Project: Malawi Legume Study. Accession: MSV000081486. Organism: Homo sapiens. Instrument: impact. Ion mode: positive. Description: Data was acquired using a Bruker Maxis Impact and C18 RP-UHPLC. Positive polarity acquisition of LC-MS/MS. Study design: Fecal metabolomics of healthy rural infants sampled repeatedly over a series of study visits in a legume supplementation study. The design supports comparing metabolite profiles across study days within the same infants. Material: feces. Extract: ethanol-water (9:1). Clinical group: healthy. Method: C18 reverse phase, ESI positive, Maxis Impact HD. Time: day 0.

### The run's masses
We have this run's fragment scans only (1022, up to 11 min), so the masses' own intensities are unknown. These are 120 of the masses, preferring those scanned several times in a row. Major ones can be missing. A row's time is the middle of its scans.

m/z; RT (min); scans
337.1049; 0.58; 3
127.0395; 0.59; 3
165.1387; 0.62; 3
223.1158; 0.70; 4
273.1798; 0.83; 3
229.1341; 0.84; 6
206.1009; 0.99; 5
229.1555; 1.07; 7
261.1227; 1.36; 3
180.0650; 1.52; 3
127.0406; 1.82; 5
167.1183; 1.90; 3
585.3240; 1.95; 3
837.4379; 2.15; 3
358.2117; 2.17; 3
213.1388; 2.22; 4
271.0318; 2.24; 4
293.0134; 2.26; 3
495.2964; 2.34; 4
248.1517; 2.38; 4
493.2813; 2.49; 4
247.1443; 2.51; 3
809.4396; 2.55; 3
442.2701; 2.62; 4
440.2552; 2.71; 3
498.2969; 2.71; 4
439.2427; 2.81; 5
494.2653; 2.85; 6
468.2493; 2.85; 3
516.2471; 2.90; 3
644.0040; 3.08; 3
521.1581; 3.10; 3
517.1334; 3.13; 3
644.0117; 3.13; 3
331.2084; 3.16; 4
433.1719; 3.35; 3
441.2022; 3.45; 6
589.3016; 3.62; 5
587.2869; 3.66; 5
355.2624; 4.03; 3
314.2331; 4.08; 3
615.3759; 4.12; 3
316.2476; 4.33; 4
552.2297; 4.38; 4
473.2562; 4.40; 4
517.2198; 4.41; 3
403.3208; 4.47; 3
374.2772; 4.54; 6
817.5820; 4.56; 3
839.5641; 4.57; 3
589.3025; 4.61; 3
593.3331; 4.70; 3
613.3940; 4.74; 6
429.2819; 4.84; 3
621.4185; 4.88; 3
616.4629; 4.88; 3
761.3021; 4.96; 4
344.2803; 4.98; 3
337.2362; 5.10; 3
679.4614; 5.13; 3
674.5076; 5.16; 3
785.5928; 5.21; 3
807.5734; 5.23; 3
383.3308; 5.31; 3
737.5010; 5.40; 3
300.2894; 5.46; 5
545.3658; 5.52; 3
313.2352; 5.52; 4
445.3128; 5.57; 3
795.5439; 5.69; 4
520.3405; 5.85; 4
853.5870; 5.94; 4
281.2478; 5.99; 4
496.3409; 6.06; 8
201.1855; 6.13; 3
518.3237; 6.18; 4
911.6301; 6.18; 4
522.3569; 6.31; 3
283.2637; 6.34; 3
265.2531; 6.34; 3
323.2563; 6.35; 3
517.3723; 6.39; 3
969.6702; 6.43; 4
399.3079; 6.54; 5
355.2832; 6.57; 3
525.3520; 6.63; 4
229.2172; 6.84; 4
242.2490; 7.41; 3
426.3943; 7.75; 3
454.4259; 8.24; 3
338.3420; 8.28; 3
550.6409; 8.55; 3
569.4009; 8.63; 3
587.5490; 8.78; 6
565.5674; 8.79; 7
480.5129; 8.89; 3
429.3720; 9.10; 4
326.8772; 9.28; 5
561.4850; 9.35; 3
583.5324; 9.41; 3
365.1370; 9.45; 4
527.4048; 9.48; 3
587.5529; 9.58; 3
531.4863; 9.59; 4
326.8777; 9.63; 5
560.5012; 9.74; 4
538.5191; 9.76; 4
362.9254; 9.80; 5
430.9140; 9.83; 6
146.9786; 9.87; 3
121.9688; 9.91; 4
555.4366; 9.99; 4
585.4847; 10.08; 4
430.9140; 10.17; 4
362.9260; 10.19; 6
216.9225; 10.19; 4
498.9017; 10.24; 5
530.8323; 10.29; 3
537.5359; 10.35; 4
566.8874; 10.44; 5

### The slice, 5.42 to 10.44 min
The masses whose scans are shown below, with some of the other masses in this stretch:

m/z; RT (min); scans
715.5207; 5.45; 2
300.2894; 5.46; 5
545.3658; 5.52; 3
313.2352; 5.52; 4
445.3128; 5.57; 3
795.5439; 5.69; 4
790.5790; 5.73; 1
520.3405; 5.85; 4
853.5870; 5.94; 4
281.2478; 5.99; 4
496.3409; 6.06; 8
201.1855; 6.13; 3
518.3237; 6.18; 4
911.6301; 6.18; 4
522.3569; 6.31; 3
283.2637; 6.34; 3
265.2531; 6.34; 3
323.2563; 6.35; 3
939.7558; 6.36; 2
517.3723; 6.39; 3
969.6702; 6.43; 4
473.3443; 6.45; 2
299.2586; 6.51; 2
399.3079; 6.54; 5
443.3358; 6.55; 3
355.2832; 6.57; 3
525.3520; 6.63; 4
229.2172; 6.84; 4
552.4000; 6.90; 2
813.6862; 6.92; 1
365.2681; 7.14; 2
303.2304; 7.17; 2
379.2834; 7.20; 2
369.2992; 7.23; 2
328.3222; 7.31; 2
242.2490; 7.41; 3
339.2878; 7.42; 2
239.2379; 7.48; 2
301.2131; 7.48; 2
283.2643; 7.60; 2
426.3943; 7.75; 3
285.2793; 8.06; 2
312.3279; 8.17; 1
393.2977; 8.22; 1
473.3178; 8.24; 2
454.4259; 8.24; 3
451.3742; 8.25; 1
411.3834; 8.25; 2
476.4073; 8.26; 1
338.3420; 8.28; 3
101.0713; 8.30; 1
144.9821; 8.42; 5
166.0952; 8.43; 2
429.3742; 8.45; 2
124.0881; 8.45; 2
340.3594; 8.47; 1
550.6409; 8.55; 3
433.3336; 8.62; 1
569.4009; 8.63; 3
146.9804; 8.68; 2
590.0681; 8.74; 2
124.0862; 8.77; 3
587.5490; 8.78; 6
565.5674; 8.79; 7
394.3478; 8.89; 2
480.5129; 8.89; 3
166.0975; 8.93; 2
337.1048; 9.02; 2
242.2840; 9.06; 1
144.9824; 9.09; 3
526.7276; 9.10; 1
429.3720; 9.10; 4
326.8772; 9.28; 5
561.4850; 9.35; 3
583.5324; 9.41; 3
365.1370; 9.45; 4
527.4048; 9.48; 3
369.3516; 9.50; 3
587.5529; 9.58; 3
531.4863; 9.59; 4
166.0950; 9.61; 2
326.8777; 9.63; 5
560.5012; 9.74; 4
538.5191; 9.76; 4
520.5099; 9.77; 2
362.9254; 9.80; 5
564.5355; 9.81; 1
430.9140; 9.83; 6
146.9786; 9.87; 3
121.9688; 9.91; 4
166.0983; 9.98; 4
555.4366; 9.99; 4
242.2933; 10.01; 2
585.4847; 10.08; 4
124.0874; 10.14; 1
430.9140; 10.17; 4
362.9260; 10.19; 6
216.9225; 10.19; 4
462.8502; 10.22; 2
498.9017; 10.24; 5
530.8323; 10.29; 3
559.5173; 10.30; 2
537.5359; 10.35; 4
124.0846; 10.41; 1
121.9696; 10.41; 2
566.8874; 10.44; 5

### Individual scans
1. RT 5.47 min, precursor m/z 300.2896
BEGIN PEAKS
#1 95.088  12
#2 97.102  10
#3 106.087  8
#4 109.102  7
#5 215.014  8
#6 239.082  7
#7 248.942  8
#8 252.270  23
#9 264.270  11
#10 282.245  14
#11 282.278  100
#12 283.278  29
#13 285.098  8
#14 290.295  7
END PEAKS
The ion is C18H38NO2+.
Peak assignments:
  282.278: C18H36NO+ loss of H2O
  264.270: C18H34N+ loss of 2 H2O
  252.270: C17H34N+ loss of CH4O2
  109.102: C8H13+
  106.087: C4H12NO2+
  97.102: C7H13+

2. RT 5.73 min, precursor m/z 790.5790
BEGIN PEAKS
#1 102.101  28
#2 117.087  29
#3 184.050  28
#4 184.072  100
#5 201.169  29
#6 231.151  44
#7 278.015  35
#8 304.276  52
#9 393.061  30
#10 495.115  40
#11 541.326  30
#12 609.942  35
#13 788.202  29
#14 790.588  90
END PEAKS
ether phosphatidylcholine; PC O-38:7; C46H80NO7P; [M+H]+. Sum composition; the individual chains are not resolved.
Peak assignments:
  541.326: C29H50O7P+
  184.072: C5H15NO4P+

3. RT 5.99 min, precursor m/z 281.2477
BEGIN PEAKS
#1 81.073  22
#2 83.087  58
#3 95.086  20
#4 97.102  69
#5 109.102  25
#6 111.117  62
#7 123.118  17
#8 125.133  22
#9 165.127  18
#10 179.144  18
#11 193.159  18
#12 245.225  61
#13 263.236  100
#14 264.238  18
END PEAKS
Ion C18H33O2+, likely [M+H]+ of C18H32O2; structure open.
Peak assignments:
  263.236: C18H31O+ loss of H2O
  245.225: C18H29+ loss of 2 H2O
  193.159: C13H21O+ loss of C5H12O
  179.144: C12H19O+
  165.127: C11H17O+
  125.133: C9H17+
  123.118: C9H15+
  111.117: C8H15+
  109.102: C8H13+
  97.102: C7H13+
  95.086: C7H11+
  83.087: C6H11+

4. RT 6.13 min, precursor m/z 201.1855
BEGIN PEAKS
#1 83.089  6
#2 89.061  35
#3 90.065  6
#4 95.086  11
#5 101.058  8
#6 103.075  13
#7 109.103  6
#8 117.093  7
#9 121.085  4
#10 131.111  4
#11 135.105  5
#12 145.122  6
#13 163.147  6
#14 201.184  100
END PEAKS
The ion is C12H25O2+.
Structure candidates for C12H24O2 [M+H]+, most likely first:
  0.22 Dodecanoic acid, CCCCCCCCCCCC(=O)O
  0.12 Octyl butyrate, CCCCCCCCOC(=O)CCC
  0.12 Decyl acetate, CCCCCCCCCCOC(C)=O
  0.04 2-nonyl-1,3-dioxolane, CCCCCCCCCC1OCCO1
  0.50 none of these
Peak assignments:
  201.184: C12H25O2+ (precursor)
  145.122: C8H17O2+ loss of C4H8
  103.075: C5H11O2+ loss of C7H14
  95.086: C7H11+

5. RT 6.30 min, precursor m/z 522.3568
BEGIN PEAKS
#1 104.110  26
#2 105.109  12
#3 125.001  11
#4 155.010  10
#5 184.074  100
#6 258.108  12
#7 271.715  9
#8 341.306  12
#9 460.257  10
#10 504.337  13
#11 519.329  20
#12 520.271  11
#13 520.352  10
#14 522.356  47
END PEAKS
The ion is C26H53NO7P+. Class: Glycerophospholipids.
Peak assignments:
  522.356: C26H53NO7P+ (precursor)
  341.306: C21H41O3+
  258.108: C8H21NO6P+
  184.074: C5H15NO4P+
  155.010: C3H8O5P+
  125.001: C2H6O4P+

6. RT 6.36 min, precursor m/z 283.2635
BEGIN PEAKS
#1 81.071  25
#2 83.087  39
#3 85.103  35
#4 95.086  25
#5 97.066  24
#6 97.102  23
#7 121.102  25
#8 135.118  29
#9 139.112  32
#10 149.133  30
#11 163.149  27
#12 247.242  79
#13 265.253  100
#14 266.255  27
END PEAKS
The ion is C18H35O2+.
Peak assignments:
  265.253: C18H33O+ loss of H2O
  247.242: C18H31+ loss of 2 H2O
  149.133: C11H17+
  139.112: C9H15O+
  135.118: C10H15+
  121.102: C9H13+
  97.102: C7H13+
  97.066: C6H9O+
  95.086: C7H11+
  83.087: C6H11+
  81.071: C6H9+

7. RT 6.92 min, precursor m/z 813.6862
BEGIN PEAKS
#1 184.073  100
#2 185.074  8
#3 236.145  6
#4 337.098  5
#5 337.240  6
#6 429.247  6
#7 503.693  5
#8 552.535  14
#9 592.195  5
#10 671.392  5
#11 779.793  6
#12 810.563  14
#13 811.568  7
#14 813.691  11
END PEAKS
[M+H]+ of SM 42:2;O2, C47H93N2O6P (rule-based lipid annotation). Sum composition; the individual chains are not resolved.
Peak assignments:
  813.691: C47H94N2O6P+ (precursor)
  552.535: C35H70NO3+
  236.145: C17H18N+
  184.073: C5H15NO4P+

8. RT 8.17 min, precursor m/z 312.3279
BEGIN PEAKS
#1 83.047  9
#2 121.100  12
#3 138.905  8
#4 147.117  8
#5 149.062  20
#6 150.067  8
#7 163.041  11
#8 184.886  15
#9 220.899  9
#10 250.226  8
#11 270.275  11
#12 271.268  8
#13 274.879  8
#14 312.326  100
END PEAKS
Best ion formula, uncertain: C20H42NO+. This scan alone may not settle the call.

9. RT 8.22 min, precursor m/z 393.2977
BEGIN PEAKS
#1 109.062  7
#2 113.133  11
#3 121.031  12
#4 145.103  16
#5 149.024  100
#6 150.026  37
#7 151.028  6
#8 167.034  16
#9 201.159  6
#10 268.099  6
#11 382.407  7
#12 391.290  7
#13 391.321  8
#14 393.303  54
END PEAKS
Best ion formula, uncertain: C24H41O4+. This scan alone may not settle the call.
Peak assignments:
  393.303: C24H41O4+ (precursor)
  167.034: C8H7O4+
  149.024: C8H5O3+
  113.133: C8H17+

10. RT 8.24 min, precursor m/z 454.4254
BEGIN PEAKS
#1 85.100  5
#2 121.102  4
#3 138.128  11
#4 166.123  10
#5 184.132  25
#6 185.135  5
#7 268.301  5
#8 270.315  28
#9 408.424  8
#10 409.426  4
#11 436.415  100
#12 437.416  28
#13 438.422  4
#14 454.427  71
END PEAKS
Tentatively 10-(octadecylamino)-10-oxodecanoic acid, CCCCCCCCCCCCCCCCCCNC(=O)CCCCCCCCC(=O)O or a related isomer (C28H55NO3, [M+H]+).
Peak assignments:
  454.427: C28H56NO3+ (precursor)
  436.415: C28H54NO2+ loss of H2O
  270.315: C18H40N+
  268.301: C18H38N+
  184.132: C10H18NO2+
  166.123: C10H16NO+
  138.128: C9H16N+

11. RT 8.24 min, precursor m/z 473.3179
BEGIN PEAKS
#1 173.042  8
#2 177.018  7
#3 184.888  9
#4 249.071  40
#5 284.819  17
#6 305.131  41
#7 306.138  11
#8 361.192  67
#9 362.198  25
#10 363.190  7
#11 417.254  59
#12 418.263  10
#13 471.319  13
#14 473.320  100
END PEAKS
Ion C29H46O3P+, likely [M+H]+ of C29H45O3P; structure open.
Structure candidates for C29H45O3P [M+H]+, most likely first:
  0.25 CC(C)(C)c1ccc(OP(C)(=O)Oc2ccc(C(C)(C)C)cc2C(C)(C)C)c(C(C)(C)C)c1
  0.14 bis(2,4-ditert-butylphenyl) methyl phosphite, COP(Oc1ccc(C(C)(C)C)cc1C(C)(C)C)Oc1ccc(C(C)(C)C)cc1C(C)(C)C
  0.11 Cc1cc(C(C)(C)C)c(OP(O)Oc2ccc(C(C)(C)C)cc2C(C)(C)C)c(C(C)(C)C)c1
  0.50 none of these
Peak assignments:
  473.320: C29H46O3P+ (precursor)
  417.254: C25H38O3P+ loss of C4H8
  361.192: C21H30O3P+
  305.131: C17H22O3P+

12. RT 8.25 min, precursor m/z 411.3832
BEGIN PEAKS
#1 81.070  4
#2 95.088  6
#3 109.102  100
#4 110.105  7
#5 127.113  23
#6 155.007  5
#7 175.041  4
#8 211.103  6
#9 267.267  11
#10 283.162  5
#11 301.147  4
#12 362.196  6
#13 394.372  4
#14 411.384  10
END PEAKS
Ion C26H51O3+, likely [M+H]+ of C26H50O3; structure open. This scan alone may not settle the call.
Peak assignments:
  411.384: C26H51O3+ (precursor)
  267.267: C18H35O+
  127.113: C8H15O+
  109.102: C8H13+

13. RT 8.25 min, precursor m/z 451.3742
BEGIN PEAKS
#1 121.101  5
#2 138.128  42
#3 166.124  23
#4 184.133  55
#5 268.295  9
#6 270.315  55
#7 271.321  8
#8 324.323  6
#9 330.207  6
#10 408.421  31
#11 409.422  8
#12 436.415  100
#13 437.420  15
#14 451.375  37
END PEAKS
Best ion formula, uncertain: C26H52NaO4+. This ion alone may not settle the call. Some main peaks are unassigned, so the spectrum may be mixed.

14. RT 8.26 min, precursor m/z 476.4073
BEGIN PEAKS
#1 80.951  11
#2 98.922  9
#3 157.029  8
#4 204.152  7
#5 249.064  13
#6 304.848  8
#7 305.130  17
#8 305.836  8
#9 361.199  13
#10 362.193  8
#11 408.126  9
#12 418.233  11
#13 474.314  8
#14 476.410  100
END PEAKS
Comes out with scan 10, and the two masses fit one molecule, C28H55NO3, as [M+H]+ there and [M+Na]+ here. That would make the ion C28H55NNaO3+.

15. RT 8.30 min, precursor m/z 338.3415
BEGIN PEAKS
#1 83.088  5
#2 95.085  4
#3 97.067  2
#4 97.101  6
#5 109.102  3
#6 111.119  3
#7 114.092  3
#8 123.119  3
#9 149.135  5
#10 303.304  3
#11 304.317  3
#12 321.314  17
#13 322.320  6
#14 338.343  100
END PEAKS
Ion C22H44NO+, likely [M+H]+ of C22H43NO; structure open. This scan alone may not settle the call.
Peak assignments:
  338.343: C22H44NO+ (precursor)
  321.314: C22H41O+ loss of NH3
  303.304: C22H39+ loss of H2O + NH3
  114.092: C6H12NO+
  109.102: C8H13+
  97.101: C7H13+
  95.085: C7H11+

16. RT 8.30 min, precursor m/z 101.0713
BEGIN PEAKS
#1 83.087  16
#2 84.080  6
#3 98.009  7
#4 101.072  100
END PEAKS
Best ion formula, uncertain: C4H9N2O+. This scan alone may not settle the call.

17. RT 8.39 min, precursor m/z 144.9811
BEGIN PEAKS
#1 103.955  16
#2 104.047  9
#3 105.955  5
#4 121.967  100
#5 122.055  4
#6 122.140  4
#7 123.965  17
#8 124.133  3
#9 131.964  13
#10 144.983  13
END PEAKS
Likely inorganic or metal-containing ion.

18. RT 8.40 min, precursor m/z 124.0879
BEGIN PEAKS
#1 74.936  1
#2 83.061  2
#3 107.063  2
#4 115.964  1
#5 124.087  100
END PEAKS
Best ion formula, uncertain: C6H10N3+. This scan alone may not settle the call.

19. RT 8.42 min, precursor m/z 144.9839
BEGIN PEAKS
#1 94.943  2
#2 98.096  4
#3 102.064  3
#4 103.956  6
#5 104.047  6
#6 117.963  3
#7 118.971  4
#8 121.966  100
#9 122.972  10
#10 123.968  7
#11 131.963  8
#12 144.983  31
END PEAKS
Best ion formula, uncertain: C5H2N2NaS+. This scan alone may not settle the call. Some main peaks are unassigned, so the spectrum may be mixed.

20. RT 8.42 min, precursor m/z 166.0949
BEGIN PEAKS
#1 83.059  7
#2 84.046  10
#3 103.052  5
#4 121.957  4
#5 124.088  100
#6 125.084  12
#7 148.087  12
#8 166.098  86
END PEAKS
Ion C8H12N3O+, likely [M+H]+ of C8H11N3O; structure open.

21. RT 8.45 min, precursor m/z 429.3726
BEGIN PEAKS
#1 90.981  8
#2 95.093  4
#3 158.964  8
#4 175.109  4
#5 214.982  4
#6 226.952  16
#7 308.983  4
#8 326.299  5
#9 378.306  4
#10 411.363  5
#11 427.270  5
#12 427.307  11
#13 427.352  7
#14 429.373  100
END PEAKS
Best ion formula, uncertain: C29H49O2+.

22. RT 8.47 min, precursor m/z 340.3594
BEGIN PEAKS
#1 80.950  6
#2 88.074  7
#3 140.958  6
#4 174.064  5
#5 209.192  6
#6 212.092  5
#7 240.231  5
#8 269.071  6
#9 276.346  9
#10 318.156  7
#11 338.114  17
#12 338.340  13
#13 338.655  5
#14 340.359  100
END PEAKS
Best ion formula, uncertain: C22H46NO+. This scan alone may not settle the call.

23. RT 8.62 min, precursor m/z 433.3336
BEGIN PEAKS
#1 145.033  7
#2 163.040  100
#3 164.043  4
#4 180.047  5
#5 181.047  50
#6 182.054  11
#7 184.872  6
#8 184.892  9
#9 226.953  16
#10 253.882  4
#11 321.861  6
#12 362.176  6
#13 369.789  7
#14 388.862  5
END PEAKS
Best ion formula, uncertain: C27H45O4+. This scan alone may not settle the call.
Peak assignments:
  163.040: C9H7O3+

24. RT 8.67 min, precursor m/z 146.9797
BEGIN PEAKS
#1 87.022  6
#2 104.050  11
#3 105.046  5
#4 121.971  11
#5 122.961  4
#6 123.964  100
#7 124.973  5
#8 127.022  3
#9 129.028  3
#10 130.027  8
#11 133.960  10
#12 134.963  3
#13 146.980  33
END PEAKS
Likely inorganic or metal-containing ion.

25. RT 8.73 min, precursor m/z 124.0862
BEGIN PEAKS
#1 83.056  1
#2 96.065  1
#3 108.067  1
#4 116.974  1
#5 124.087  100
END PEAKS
The ion is C6H10N3+. This scan alone may not settle the call.

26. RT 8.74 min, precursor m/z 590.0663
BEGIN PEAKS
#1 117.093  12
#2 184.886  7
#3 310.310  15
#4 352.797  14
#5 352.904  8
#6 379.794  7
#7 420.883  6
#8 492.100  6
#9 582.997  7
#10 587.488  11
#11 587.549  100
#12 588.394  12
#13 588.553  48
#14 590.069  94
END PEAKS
Likely inorganic or metal-containing ion. This scan alone may not settle the call.

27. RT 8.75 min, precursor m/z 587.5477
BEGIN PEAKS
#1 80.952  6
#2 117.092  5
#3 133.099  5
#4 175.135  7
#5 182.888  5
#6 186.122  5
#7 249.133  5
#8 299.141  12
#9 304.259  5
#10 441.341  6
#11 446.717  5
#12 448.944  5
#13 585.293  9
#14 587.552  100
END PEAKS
Best ion formula, uncertain: C36H72N2NaO2+. This ion alone may not settle the call.

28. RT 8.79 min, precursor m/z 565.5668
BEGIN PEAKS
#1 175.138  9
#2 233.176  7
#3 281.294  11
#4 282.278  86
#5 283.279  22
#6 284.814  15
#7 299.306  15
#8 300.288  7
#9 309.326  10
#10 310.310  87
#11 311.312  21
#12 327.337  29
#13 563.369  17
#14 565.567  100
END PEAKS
Ion C36H73N2O2+, likely [M+H]+ of C36H72N2O2; structure open.
Structure candidates for C36H72N2O2 [M+H]+, most likely first:
  0.22 N-[4-(hexadecanoylamino)butyl]hexadecanamide, CCCCCCCCCCCCCCCC(=O)NCCCCNC(=O)CCCCCCCCCCCCCCC
  0.21 N-[2-(hexadecanoylamino)ethyl]octadecanamide, CCCCCCCCCCCCCCCCCC(=O)NCCNC(=O)CCCCCCCCCCCCCCC
  0.57 none of these
Peak assignments:
  565.567: C36H73N2O2+ (precursor)
  327.337: C20H43N2O+
  310.310: C20H40NO+
  309.326: C20H41N2+
  300.288: C18H38NO2+
  299.306: C18H39N2O+
  282.278: C18H36NO+
  281.294: C18H37N2+

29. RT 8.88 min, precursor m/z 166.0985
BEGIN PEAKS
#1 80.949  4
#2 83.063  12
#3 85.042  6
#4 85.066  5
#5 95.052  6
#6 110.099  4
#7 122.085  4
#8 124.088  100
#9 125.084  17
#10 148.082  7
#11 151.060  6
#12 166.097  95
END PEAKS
Ion C8H12N3O+, likely [M+H]+ of C8H11N3O; structure open.
Structure candidates for C8H11N3O [M+H]+, most likely first:
  0.09 N-(2,5-dimethylpyrimidin-4-yl)acetamide, CC(=O)Nc1nc(C)ncc1C (in silico)
  0.04 CC(=O)Nc1cnc(C)nc1C (in silico)
  0.04 CC(=O)Nc1nc(C)cnc1C (in silico)
  0.83 none of these
Peak assignments:
  166.097: C8H12N3O+ (precursor)
  124.088: C6H10N3+ loss of C2H2O
  85.066: C5H9O+ loss of C3H3N3

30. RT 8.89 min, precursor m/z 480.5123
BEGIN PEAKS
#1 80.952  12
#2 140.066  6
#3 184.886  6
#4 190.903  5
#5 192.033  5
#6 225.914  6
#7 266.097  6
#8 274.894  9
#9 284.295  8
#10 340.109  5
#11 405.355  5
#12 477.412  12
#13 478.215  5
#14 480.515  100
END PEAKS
Best ion formula, uncertain: C32H66NO+. This scan alone may not settle the call.

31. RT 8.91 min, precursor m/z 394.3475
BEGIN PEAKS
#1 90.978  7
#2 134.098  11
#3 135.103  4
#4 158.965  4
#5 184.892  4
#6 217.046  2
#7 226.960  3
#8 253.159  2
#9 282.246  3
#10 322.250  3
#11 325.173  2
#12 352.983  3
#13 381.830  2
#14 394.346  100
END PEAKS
The ion is C28H44N+. This scan alone may not settle the call.

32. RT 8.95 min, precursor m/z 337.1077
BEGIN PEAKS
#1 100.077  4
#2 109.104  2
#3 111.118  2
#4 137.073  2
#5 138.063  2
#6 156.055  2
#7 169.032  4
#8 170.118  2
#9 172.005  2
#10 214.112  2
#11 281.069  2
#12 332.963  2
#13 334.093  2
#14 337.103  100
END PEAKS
Best ion formula, uncertain: C18H18NaO5+. This scan alone may not settle the call.

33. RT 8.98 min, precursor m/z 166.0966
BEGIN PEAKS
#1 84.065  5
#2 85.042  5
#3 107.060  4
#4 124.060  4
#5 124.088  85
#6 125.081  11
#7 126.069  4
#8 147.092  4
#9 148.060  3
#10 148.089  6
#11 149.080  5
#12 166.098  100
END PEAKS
Ion C8H12N3O+, likely [M+H]+ of C8H11N3O; structure open. This scan alone may not settle the call.
Peak assignments:
  166.098: C8H12N3O+ (precursor)
  124.088: C6H10N3+ loss of C2H2O
  107.060: C6H7N2+ loss of C2H5NO

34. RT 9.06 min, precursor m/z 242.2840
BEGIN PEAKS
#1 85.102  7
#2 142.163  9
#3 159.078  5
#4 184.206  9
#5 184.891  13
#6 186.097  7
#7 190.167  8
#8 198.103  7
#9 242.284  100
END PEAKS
The ion is C16H36N+.

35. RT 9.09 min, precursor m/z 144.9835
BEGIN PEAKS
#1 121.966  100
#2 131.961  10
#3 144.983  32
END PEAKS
Best ion formula, uncertain: C5H2N2NaS+. This scan alone may not settle the call. Some main peaks are unassigned, so the spectrum may be mixed.

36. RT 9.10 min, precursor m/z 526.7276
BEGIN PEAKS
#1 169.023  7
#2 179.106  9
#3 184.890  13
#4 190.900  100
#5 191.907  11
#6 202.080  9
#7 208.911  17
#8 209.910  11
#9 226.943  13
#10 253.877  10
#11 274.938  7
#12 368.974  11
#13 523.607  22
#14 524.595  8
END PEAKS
Low-mass fragments fit 169.023 C6H5N2O4+. No formula scored well. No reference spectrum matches.

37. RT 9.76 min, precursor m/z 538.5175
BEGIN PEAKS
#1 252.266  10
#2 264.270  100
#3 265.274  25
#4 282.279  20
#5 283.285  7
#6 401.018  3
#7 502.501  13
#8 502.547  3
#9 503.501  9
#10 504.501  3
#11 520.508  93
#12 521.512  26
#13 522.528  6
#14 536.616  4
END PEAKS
The fragments point to ceramide: Cer 18:1;O2/16:0, C34H67NO3, [M+H]+.
Peak assignments:
  520.508: C34H66NO2+ loss of H2O
  502.501: C34H64NO+ loss of 2 H2O
  282.279: C18H36NO+
  264.270: C18H34N+

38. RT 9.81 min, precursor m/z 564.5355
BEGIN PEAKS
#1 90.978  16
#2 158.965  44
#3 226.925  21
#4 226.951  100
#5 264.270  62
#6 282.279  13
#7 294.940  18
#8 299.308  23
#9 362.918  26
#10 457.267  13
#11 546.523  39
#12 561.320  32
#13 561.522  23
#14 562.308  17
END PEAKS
Lipid: Cer 18:1;O2/18:1 (C36H69NO3, [M+H]+).
Peak assignments:
  546.523: C36H68NO2+ loss of H2O
  282.279: C18H36NO+
  264.270: C18H34N+

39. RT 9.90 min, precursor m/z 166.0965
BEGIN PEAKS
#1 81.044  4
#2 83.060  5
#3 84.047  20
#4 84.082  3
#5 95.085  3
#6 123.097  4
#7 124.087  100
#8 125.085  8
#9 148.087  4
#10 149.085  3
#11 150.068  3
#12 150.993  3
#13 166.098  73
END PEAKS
Ion C8H12N3O+, likely [M+H]+ of C8H11N3O; structure open. Class: Organonitrogen compounds.
Structure candidates for C8H11N3O [M+H]+, most likely first:
  0.05 N-(4,6-dimethylpyrimidin-2-yl)acetamide, CC(=O)Nc1nc(C)cc(C)n1
  0.05 N-(2,5-dimethylpyrimidin-4-yl)acetamide, CC(=O)Nc1nc(C)ncc1C (in silico)
  0.90 none of these
Peak assignments:
  166.098: C8H12N3O+ (precursor)
  124.087: C6H10N3+ loss of C2H2O
  83.060: C4H7N2+ loss of C4H5NO

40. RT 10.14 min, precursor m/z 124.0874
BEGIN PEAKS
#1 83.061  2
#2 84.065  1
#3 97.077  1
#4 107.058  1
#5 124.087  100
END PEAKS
The ion is C6H10N3+.
Peak assignments:
  124.087: C6H10N3+ (precursor)
  97.077: C5H9N2+ loss of HCN
  83.061: C4H7N2+ loss of C2H3N

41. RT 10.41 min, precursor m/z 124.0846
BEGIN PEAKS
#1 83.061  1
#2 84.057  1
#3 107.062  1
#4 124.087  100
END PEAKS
The ion is C6H10N3+.
Peak assignments:
  124.087: C6H10N3+ (precursor)
  107.062: C6H7N2+ loss of NH3
  83.061: C4H7N2+ loss of C2H3N

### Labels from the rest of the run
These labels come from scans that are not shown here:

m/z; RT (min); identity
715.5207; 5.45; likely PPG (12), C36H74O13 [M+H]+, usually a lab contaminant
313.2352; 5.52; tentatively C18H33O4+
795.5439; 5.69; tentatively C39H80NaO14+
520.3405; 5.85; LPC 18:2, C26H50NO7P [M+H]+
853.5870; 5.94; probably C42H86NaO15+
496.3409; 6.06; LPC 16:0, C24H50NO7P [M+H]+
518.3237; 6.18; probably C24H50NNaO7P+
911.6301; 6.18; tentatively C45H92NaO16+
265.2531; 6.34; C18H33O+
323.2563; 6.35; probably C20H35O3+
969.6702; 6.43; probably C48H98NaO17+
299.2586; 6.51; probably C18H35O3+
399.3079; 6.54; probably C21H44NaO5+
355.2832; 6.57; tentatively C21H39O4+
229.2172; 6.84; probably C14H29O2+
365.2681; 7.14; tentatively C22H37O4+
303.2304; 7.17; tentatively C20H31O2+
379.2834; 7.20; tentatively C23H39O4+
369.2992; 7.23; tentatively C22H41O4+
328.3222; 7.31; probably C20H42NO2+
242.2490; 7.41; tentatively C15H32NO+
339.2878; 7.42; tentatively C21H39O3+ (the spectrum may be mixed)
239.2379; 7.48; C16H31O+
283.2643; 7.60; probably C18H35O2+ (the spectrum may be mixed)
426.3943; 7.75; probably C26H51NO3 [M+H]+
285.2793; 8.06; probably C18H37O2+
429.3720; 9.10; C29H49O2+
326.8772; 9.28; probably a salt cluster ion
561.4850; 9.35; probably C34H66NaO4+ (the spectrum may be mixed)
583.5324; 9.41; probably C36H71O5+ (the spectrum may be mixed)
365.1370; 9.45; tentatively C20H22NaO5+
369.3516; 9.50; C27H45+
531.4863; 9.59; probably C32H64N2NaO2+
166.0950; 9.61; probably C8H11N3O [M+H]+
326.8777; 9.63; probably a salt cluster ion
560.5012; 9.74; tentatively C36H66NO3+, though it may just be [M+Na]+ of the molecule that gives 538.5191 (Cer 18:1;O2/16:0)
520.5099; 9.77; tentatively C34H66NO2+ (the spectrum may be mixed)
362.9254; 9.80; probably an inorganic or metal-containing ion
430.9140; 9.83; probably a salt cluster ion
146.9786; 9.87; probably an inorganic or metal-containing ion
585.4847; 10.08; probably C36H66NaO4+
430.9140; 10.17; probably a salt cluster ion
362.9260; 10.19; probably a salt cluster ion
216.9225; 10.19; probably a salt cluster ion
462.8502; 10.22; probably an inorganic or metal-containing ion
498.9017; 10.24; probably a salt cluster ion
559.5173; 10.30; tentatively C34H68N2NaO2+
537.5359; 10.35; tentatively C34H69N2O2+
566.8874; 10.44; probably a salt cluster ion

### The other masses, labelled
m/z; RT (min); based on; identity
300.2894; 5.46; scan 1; C18H38NO2+
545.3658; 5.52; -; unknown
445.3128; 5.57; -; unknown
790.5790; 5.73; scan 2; PC O-38:7, C46H80NO7P [M+H]+
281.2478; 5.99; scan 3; probably C18H32O2 [M+H]+
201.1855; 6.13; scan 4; C12H25O2+
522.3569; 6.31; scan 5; C26H53NO7P+
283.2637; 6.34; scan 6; C18H35O2+
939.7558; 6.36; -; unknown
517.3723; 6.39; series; probably a PEG-type polymer or detergent, one of a series with steps of C2H4O
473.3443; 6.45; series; probably a PEG-type polymer or detergent, one of a series with steps of C2H4O
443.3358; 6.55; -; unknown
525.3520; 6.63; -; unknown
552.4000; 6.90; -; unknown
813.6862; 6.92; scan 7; SM 42:2;O2, C47H93N2O6P [M+H]+
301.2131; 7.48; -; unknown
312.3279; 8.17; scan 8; tentatively C20H42NO+
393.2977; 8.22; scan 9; tentatively C24H41O4+
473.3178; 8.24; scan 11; probably C29H45O3P [M+H]+
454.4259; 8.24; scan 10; tentatively 10-(octadecylamino)-10-oxodecanoic acid or an isomer, C28H55NO3 [M+H]+, usually a lab contaminant
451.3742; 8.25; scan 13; tentatively C26H52NaO4+ (the spectrum may be mixed)
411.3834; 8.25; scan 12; probably C26H50O3 [M+H]+
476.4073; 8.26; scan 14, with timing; probably [M+Na]+ of the molecule that gives 454.4259 (tentatively 10-(octadecylamino)-10-oxodecanoic acid or an isomer), usually a lab contaminant
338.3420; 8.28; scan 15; probably C22H43NO [M+H]+
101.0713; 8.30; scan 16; tentatively C4H9N2O+
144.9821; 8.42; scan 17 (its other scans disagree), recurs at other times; probably an inorganic or metal-containing ion (perhaps background, or a peak's tail)
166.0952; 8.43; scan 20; probably C8H11N3O [M+H]+
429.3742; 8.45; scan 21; tentatively C29H49O2+
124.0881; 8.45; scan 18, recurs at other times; tentatively C6H10N3+ (perhaps background, or a peak's tail)
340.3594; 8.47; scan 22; tentatively C22H46NO+
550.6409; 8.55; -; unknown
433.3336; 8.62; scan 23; tentatively C27H45O4+
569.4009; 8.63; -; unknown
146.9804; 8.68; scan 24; probably an inorganic or metal-containing ion
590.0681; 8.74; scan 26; probably an inorganic or metal-containing ion
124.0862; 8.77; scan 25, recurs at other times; probably C6H10N3+ (perhaps background, or a peak's tail)
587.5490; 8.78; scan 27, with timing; probably [M+Na]+ of the molecule that gives 565.5674 (C36H72N2O2)
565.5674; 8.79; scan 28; probably C36H72N2O2 [M+H]+
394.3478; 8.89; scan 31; probably C28H44N+
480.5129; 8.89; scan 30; tentatively C32H66NO+
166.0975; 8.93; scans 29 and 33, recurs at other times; probably C8H11N3O [M+H]+ (perhaps background, or a peak's tail)
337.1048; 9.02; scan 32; tentatively C18H18NaO5+
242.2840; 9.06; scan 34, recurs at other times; probably C16H36N+ (perhaps background, or a peak's tail)
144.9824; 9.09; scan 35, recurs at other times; tentatively C5H2N2NaS+ (the spectrum may be mixed) (perhaps background, or a peak's tail)
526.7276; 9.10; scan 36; unknown
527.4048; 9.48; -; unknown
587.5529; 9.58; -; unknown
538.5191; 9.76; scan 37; Cer 18:1;O2/16:0, C34H67NO3 [M+H]+
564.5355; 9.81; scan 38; Cer 18:1;O2/18:1, C36H69NO3 [M+H]+
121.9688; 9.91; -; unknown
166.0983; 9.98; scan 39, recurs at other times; probably C8H11N3O [M+H]+ (perhaps background, or a peak's tail)
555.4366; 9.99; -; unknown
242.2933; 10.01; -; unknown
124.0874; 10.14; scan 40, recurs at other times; C6H10N3+ (perhaps background, or a peak's tail)
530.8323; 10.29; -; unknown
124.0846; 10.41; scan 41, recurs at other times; C6H10N3+ (perhaps background, or a peak's tail)
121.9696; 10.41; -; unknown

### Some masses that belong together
- At 8.24 min, 2 masses probably come from one molecule, tentatively 10-(octadecylamino)-10-oxodecanoic acid or an isomer (C28H55NO3), usually a lab contaminant: 454.4259 [M+H]+ and 476.4073 [M+Na]+.
- At 8.79 min, 2 masses probably come from one molecule, C36H72N2O2: 565.5674 [M+H]+ and 587.5490 [M+Na]+.